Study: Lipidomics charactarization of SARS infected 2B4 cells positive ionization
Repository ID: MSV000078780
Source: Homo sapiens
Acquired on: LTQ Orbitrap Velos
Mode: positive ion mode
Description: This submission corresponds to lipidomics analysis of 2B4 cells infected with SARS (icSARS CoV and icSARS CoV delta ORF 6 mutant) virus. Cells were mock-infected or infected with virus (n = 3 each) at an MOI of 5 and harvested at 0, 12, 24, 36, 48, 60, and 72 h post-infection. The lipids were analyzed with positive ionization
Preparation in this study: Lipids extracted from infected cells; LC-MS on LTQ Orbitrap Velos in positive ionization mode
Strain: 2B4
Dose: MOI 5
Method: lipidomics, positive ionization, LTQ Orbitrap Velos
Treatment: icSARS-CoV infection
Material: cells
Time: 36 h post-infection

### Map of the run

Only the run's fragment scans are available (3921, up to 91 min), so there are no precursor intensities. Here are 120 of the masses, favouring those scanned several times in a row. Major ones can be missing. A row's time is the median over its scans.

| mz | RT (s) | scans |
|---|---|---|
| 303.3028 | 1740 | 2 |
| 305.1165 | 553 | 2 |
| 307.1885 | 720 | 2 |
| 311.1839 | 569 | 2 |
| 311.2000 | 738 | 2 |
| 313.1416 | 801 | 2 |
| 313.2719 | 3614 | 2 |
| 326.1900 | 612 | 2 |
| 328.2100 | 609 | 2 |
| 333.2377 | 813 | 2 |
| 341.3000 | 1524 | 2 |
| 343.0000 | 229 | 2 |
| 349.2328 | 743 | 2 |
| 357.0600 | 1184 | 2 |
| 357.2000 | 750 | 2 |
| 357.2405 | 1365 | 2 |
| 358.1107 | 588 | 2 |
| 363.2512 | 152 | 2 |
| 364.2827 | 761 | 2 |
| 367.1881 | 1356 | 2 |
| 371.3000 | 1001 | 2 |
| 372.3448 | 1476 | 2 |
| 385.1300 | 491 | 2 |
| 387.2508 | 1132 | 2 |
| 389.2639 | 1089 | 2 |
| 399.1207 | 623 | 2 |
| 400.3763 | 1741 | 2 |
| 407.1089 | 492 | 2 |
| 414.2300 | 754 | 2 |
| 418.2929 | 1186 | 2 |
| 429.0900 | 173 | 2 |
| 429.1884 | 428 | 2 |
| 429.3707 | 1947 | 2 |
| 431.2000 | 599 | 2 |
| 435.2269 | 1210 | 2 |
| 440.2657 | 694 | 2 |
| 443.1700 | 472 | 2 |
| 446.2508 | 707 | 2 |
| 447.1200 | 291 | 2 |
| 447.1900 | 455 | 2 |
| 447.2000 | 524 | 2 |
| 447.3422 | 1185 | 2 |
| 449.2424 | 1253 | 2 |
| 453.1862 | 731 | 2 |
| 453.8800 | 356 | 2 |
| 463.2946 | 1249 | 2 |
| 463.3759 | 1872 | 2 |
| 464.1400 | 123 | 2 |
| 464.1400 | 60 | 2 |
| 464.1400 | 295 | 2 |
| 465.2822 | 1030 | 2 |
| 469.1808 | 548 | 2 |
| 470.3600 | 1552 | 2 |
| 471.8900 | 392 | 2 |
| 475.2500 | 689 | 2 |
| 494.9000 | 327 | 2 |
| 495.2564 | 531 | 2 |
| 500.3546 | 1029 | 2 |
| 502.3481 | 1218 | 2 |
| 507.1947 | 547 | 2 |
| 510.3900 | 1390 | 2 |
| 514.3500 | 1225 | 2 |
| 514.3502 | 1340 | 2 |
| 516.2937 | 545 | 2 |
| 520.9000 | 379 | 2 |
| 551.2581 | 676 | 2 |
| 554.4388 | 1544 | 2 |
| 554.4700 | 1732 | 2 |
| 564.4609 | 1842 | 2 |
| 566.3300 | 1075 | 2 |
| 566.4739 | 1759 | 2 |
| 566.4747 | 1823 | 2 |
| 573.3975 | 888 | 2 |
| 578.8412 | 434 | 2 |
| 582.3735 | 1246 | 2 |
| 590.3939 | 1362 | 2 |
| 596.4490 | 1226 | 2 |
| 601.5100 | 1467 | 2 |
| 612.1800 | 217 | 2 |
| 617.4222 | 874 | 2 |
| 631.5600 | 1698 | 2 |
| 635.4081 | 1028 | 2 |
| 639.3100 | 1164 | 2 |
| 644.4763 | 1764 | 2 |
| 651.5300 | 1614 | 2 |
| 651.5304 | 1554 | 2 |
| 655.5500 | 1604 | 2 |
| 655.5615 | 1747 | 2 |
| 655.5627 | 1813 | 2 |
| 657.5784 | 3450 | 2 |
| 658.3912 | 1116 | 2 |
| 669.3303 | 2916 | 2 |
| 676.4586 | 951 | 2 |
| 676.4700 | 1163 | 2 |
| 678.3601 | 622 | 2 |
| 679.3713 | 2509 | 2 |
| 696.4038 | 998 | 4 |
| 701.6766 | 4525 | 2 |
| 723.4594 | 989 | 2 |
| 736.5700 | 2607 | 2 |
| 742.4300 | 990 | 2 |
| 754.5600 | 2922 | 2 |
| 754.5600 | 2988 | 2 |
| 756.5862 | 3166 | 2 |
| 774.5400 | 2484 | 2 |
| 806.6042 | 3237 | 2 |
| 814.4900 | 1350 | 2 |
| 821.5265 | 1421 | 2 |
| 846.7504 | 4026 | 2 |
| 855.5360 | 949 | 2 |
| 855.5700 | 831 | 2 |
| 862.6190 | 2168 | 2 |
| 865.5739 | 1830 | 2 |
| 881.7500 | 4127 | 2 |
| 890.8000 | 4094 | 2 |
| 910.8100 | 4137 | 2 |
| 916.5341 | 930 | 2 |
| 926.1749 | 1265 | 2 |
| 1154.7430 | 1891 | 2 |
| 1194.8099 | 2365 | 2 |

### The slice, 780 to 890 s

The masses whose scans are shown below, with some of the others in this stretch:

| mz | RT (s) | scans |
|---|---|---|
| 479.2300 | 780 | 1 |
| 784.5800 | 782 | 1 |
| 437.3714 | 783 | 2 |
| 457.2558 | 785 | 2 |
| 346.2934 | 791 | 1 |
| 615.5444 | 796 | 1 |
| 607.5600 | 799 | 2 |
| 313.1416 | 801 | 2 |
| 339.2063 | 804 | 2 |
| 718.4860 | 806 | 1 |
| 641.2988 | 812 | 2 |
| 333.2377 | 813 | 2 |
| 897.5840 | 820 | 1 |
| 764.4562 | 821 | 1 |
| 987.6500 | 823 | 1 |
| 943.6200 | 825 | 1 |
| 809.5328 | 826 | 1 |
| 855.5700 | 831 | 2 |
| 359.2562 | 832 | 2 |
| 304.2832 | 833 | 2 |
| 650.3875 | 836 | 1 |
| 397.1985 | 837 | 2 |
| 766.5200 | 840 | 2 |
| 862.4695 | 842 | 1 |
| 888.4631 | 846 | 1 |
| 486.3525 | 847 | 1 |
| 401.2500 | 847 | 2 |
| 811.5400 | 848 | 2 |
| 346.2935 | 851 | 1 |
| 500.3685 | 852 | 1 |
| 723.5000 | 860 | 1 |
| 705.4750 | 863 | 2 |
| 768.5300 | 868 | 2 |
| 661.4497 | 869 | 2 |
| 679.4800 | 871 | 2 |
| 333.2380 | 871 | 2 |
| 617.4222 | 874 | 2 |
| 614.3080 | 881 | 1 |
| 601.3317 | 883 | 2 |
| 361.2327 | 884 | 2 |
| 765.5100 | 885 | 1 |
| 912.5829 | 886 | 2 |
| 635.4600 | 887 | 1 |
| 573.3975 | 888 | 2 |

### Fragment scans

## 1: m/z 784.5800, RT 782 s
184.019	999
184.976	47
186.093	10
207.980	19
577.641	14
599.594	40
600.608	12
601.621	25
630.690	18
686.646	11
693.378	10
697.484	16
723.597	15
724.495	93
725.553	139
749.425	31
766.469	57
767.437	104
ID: Ion formula probably C44H83NO8P+. Some main peaks are unassigned, so the spectrum may be mixed.

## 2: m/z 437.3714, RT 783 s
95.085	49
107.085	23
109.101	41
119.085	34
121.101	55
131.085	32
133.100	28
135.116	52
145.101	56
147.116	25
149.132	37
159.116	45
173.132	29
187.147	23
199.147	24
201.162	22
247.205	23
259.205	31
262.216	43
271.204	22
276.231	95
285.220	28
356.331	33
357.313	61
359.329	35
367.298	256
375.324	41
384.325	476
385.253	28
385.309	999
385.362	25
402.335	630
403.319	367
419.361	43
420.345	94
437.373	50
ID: Ion formula probably C26H49N2O3+. This scan alone may not settle the call.

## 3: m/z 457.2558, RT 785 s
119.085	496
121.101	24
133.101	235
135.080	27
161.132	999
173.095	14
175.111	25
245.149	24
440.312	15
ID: Ion formula probably C27H37O6+. This scan alone may not settle the call. Confidence 0.69.

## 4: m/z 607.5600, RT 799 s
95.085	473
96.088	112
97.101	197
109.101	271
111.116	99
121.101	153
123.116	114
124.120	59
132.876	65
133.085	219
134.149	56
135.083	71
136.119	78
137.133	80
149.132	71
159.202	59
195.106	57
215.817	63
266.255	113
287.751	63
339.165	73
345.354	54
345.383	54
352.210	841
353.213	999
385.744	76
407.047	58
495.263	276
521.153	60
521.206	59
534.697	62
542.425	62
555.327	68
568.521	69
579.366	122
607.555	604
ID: Fragments with one fitting formula: 133.085 C6H13O3+, 121.101 C9H13+, 109.101 C8H13+, 97.101 C7H13+, 95.085 C7H11+. Possible markers: 133.085 (polyethylene glycol unit).

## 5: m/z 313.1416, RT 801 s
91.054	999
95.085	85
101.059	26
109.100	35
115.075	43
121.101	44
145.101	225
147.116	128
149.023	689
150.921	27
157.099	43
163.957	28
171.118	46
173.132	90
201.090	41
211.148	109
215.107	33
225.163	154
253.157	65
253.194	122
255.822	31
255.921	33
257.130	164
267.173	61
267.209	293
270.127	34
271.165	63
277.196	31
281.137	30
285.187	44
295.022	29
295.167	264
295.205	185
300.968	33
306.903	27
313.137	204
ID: [M+H]+ of C19H20O4; a weak lead is Benzyl butyl phthalate, CCCCOC(=O)c1ccccc1C(=O)OCc1ccccc1 or something close to it. Confidence 0.70. Likely class: Benzene and substituted derivatives.

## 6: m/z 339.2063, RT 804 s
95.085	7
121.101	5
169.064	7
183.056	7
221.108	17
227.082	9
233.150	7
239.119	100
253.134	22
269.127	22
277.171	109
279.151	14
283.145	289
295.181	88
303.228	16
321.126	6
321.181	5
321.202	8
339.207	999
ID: Candidate ion formulas, none certain: C19H32O3P+, score 0.21. Neutral losses: C4H8 to 283.145.

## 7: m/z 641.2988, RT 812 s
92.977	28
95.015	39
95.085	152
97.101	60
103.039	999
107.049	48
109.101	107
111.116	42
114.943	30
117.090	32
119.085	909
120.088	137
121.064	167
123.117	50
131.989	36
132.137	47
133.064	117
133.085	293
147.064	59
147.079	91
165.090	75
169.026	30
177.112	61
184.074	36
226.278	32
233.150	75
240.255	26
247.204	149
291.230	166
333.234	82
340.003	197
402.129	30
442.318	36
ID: Fragments with one fitting formula: 133.085 C6H13O3+, 121.064 C8H9O+, 119.085 C9H11+, 103.039 C4H7O3+, 95.085 C7H11+. Possible markers: 133.085 (polyethylene glycol unit).

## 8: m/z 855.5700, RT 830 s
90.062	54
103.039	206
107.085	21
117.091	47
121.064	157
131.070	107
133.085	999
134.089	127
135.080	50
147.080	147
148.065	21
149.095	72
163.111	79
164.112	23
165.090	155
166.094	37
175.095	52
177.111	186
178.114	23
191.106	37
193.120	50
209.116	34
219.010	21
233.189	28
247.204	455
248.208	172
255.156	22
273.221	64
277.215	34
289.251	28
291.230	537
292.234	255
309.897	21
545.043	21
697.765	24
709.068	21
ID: Fragments with one fitting formula: 163.111 C11H15O+, 133.085 C6H13O3+, 131.070 C6H11O3+, 121.064 C8H9O+, 103.039 C4H7O3+. Possible markers: 133.085 (polyethylene glycol unit).

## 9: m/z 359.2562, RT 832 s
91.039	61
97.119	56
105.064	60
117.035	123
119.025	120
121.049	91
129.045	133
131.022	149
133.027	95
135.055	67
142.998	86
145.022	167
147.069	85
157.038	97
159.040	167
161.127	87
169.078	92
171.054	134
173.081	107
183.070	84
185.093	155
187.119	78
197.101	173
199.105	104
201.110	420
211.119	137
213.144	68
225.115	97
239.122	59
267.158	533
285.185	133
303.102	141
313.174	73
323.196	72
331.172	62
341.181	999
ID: The ion is C23H35O3+. This scan alone may not settle the call. Some main peaks are unassigned, so the spectrum may be mixed.

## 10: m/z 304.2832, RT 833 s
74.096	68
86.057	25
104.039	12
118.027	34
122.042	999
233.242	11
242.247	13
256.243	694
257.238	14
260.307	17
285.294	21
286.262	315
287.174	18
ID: Ion formula probably C17H38NO3+. This scan alone may not settle the call. Some main peaks are unassigned, so the spectrum may be mixed.

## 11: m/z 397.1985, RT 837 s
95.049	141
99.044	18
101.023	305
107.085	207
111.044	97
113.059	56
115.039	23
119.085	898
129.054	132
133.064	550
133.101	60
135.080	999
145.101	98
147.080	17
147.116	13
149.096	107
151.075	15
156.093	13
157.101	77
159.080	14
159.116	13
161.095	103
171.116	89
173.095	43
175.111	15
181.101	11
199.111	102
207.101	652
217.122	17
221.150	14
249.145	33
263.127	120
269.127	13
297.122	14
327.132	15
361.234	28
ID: Peaks explained: 207.101 C12H15O3+, 135.080 C9H11O+, 119.085 C9H11+. Ion formula probably C24H29O5+. Confidence 0.58.
Structure candidates for C24H30O6 [M+H-H2O]+, most likely first: Dimethyldibenzylidene sorbitol, Cc1ccc(C2OC3COC(c4ccc(C)c(C)c4)OC3C(C(O)CO)O2)cc1C: 10%; Cc1cc(C)cc(C2OC3COC(c4cc(C)cc(C)c4)OC3C(C(O)CO)O2)c1: 3%; other: 87%

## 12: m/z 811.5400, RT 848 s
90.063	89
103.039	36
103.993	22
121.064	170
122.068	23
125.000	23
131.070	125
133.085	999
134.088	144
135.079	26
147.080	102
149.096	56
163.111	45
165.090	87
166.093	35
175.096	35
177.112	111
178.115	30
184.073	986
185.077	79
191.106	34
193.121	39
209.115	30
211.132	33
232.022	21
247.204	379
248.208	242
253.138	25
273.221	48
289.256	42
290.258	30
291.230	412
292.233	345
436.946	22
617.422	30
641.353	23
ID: Fragments with one fitting formula: 149.096 C10H13O+, 133.085 C6H13O3+, 131.070 C6H11O3+, 121.064 C8H9O+. Possible markers: 133.085 (polyethylene glycol unit).

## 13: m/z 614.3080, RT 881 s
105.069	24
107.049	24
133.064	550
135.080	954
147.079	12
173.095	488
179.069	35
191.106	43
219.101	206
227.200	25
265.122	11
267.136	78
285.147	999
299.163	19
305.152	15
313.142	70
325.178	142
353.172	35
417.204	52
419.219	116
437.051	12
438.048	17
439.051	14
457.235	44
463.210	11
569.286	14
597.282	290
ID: [M+NH4]+ of C37H40O7; a weak lead is CC(C)(c1ccc(OCC(O)COc2ccc(Cc3ccc(OCC4CO4)cc3)cc2)cc1)c1ccc(OCC2CO2)cc1 or something close to it. Confidence 0.51.

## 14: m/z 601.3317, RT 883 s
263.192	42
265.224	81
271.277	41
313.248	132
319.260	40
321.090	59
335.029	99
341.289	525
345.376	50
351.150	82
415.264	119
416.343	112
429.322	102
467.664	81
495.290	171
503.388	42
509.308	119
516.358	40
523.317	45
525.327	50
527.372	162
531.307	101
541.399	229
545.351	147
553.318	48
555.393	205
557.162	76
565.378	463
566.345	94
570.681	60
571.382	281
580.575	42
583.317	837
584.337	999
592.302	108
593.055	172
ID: The ion is C27H54O12P+. This scan alone may not settle the call.

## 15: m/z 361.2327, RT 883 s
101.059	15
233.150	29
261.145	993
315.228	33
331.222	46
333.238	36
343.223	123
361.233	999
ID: Ion formula probably C20H34NaO4+. This ion alone may not settle the call. Confidence 0.64.

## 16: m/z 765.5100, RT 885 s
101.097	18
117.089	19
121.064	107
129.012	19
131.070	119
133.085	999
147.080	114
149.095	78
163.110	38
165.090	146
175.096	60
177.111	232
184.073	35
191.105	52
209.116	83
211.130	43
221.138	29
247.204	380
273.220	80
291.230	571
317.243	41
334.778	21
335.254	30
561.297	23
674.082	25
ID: Ion formula probably C38H73N2O13+. Confidence 0.56.

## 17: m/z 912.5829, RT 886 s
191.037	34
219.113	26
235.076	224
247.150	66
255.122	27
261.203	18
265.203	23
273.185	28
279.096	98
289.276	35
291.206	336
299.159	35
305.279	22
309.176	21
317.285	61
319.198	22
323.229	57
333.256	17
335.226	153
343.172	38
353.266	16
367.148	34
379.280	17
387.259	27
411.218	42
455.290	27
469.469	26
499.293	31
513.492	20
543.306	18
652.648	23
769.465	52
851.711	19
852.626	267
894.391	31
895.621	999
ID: Ion formula probably C45H86NO17+. This scan alone may not settle the call. Some main peaks are unassigned, so the spectrum may be mixed.

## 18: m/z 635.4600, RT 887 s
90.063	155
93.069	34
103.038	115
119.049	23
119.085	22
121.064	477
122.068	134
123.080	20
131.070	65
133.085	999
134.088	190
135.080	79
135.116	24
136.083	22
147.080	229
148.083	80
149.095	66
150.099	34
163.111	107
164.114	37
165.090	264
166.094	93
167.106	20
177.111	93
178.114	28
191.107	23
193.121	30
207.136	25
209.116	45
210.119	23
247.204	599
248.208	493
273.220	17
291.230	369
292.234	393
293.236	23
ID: Candidate ion formulas, none certain: C36H63N2O7+, score 0.44. Fragments with one fitting formula: 163.111 C11H15O+, 135.080 C9H11O+, 133.085 C6H13O3+, 121.064 C8H9O+, 103.038 C4H7O3+. Possible markers: 133.085 (polyethylene glycol unit).

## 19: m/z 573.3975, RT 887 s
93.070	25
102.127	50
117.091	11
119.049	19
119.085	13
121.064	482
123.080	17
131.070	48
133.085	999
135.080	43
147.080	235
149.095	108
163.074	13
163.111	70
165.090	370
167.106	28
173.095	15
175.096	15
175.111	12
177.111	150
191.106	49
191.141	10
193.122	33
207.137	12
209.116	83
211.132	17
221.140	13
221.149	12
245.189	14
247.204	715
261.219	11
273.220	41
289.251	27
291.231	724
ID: Peaks explained: 291.231 C19H31O2+, 247.204 C17H27O+, 165.090 C10H13O2+, 121.064 C8H9O+. Tentatively CCCCCCCCCc1ccc(OCCOCCOCCOCCOCCOCCOCCOCCO)cc1 (C31H56O9, [M+H]+). Confidence 0.54. Likely class: Phenol ethers.
Structure candidates for C31H56O9 [M+H]+, most likely first: CCCCCCCCCc1ccc(OCCOCCOCCOCCOCCOCCOCCOCCO)cc1: 54%; CCCCCCC(C)(C)c1ccc(OCCOCCOCCOCCOCCOCCOCCOCCO)cc1: 3%; CCC(C)CCC(CC)c1ccc(OCCOCCOCCOCCOCCOCCOCCOCCO)cc1: 3%; other: 40%

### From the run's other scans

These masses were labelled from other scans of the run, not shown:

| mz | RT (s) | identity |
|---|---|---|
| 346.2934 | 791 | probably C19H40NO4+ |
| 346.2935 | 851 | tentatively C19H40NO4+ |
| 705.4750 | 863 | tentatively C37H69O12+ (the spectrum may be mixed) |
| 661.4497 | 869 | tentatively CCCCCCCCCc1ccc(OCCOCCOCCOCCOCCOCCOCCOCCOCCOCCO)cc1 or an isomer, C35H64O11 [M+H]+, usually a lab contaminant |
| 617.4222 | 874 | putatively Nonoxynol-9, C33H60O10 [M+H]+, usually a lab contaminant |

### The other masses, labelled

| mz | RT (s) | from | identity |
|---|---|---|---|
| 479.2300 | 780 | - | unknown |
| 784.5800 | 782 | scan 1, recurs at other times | tentatively C44H83NO8P+ (the spectrum may be mixed) (perhaps background, or a peak's tail) |
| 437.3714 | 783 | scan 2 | tentatively C26H49N2O3+ |
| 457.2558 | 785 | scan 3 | tentatively C27H37O6+ |
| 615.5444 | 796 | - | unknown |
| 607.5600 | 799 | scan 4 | unknown |
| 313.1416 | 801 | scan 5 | tentatively Benzyl butyl phthalate or an isomer, C19H20O4 [M+H]+, usually a lab contaminant |
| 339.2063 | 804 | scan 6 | unknown |
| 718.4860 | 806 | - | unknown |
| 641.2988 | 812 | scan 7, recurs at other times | unknown (perhaps background, or a peak's tail) |
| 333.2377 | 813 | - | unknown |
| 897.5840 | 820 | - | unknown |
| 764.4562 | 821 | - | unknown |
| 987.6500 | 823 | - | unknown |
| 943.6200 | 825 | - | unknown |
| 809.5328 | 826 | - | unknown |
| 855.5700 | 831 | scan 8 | unknown |
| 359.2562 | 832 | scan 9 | probably C23H35O3+ (the spectrum may be mixed) |
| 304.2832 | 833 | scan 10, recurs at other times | tentatively C17H38NO3+ (the spectrum may be mixed) (perhaps background, or a peak's tail) |
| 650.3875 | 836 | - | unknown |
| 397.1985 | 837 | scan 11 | tentatively C24H29O5+ |
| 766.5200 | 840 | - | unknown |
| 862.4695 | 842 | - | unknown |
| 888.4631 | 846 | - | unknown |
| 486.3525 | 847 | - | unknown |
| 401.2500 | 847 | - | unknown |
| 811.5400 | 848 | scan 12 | unknown |
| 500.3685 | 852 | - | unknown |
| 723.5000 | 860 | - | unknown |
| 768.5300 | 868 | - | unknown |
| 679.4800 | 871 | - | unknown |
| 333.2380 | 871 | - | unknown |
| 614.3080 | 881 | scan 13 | tentatively CC(C)(c1ccc(OCC(O)COc2ccc(Cc3ccc(OCC4CO4)cc3)cc2)cc1)c1ccc(OCC2CO2)cc1 or an isomer, C37H40O7 [M+NH4]+ |
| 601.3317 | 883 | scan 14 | probably C27H54O12P+ |
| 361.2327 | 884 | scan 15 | tentatively C20H34NaO4+ |
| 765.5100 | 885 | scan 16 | tentatively C38H73N2O13+ |
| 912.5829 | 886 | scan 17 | tentatively C45H86NO17+ (the spectrum may be mixed) |
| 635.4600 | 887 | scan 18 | unknown |
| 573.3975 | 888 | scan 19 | tentatively CCCCCCCCCc1ccc(OCCOCCOCCOCCOCCOCCOCCOCCO)cc1, C31H56O9 [M+H]+, usually a lab contaminant |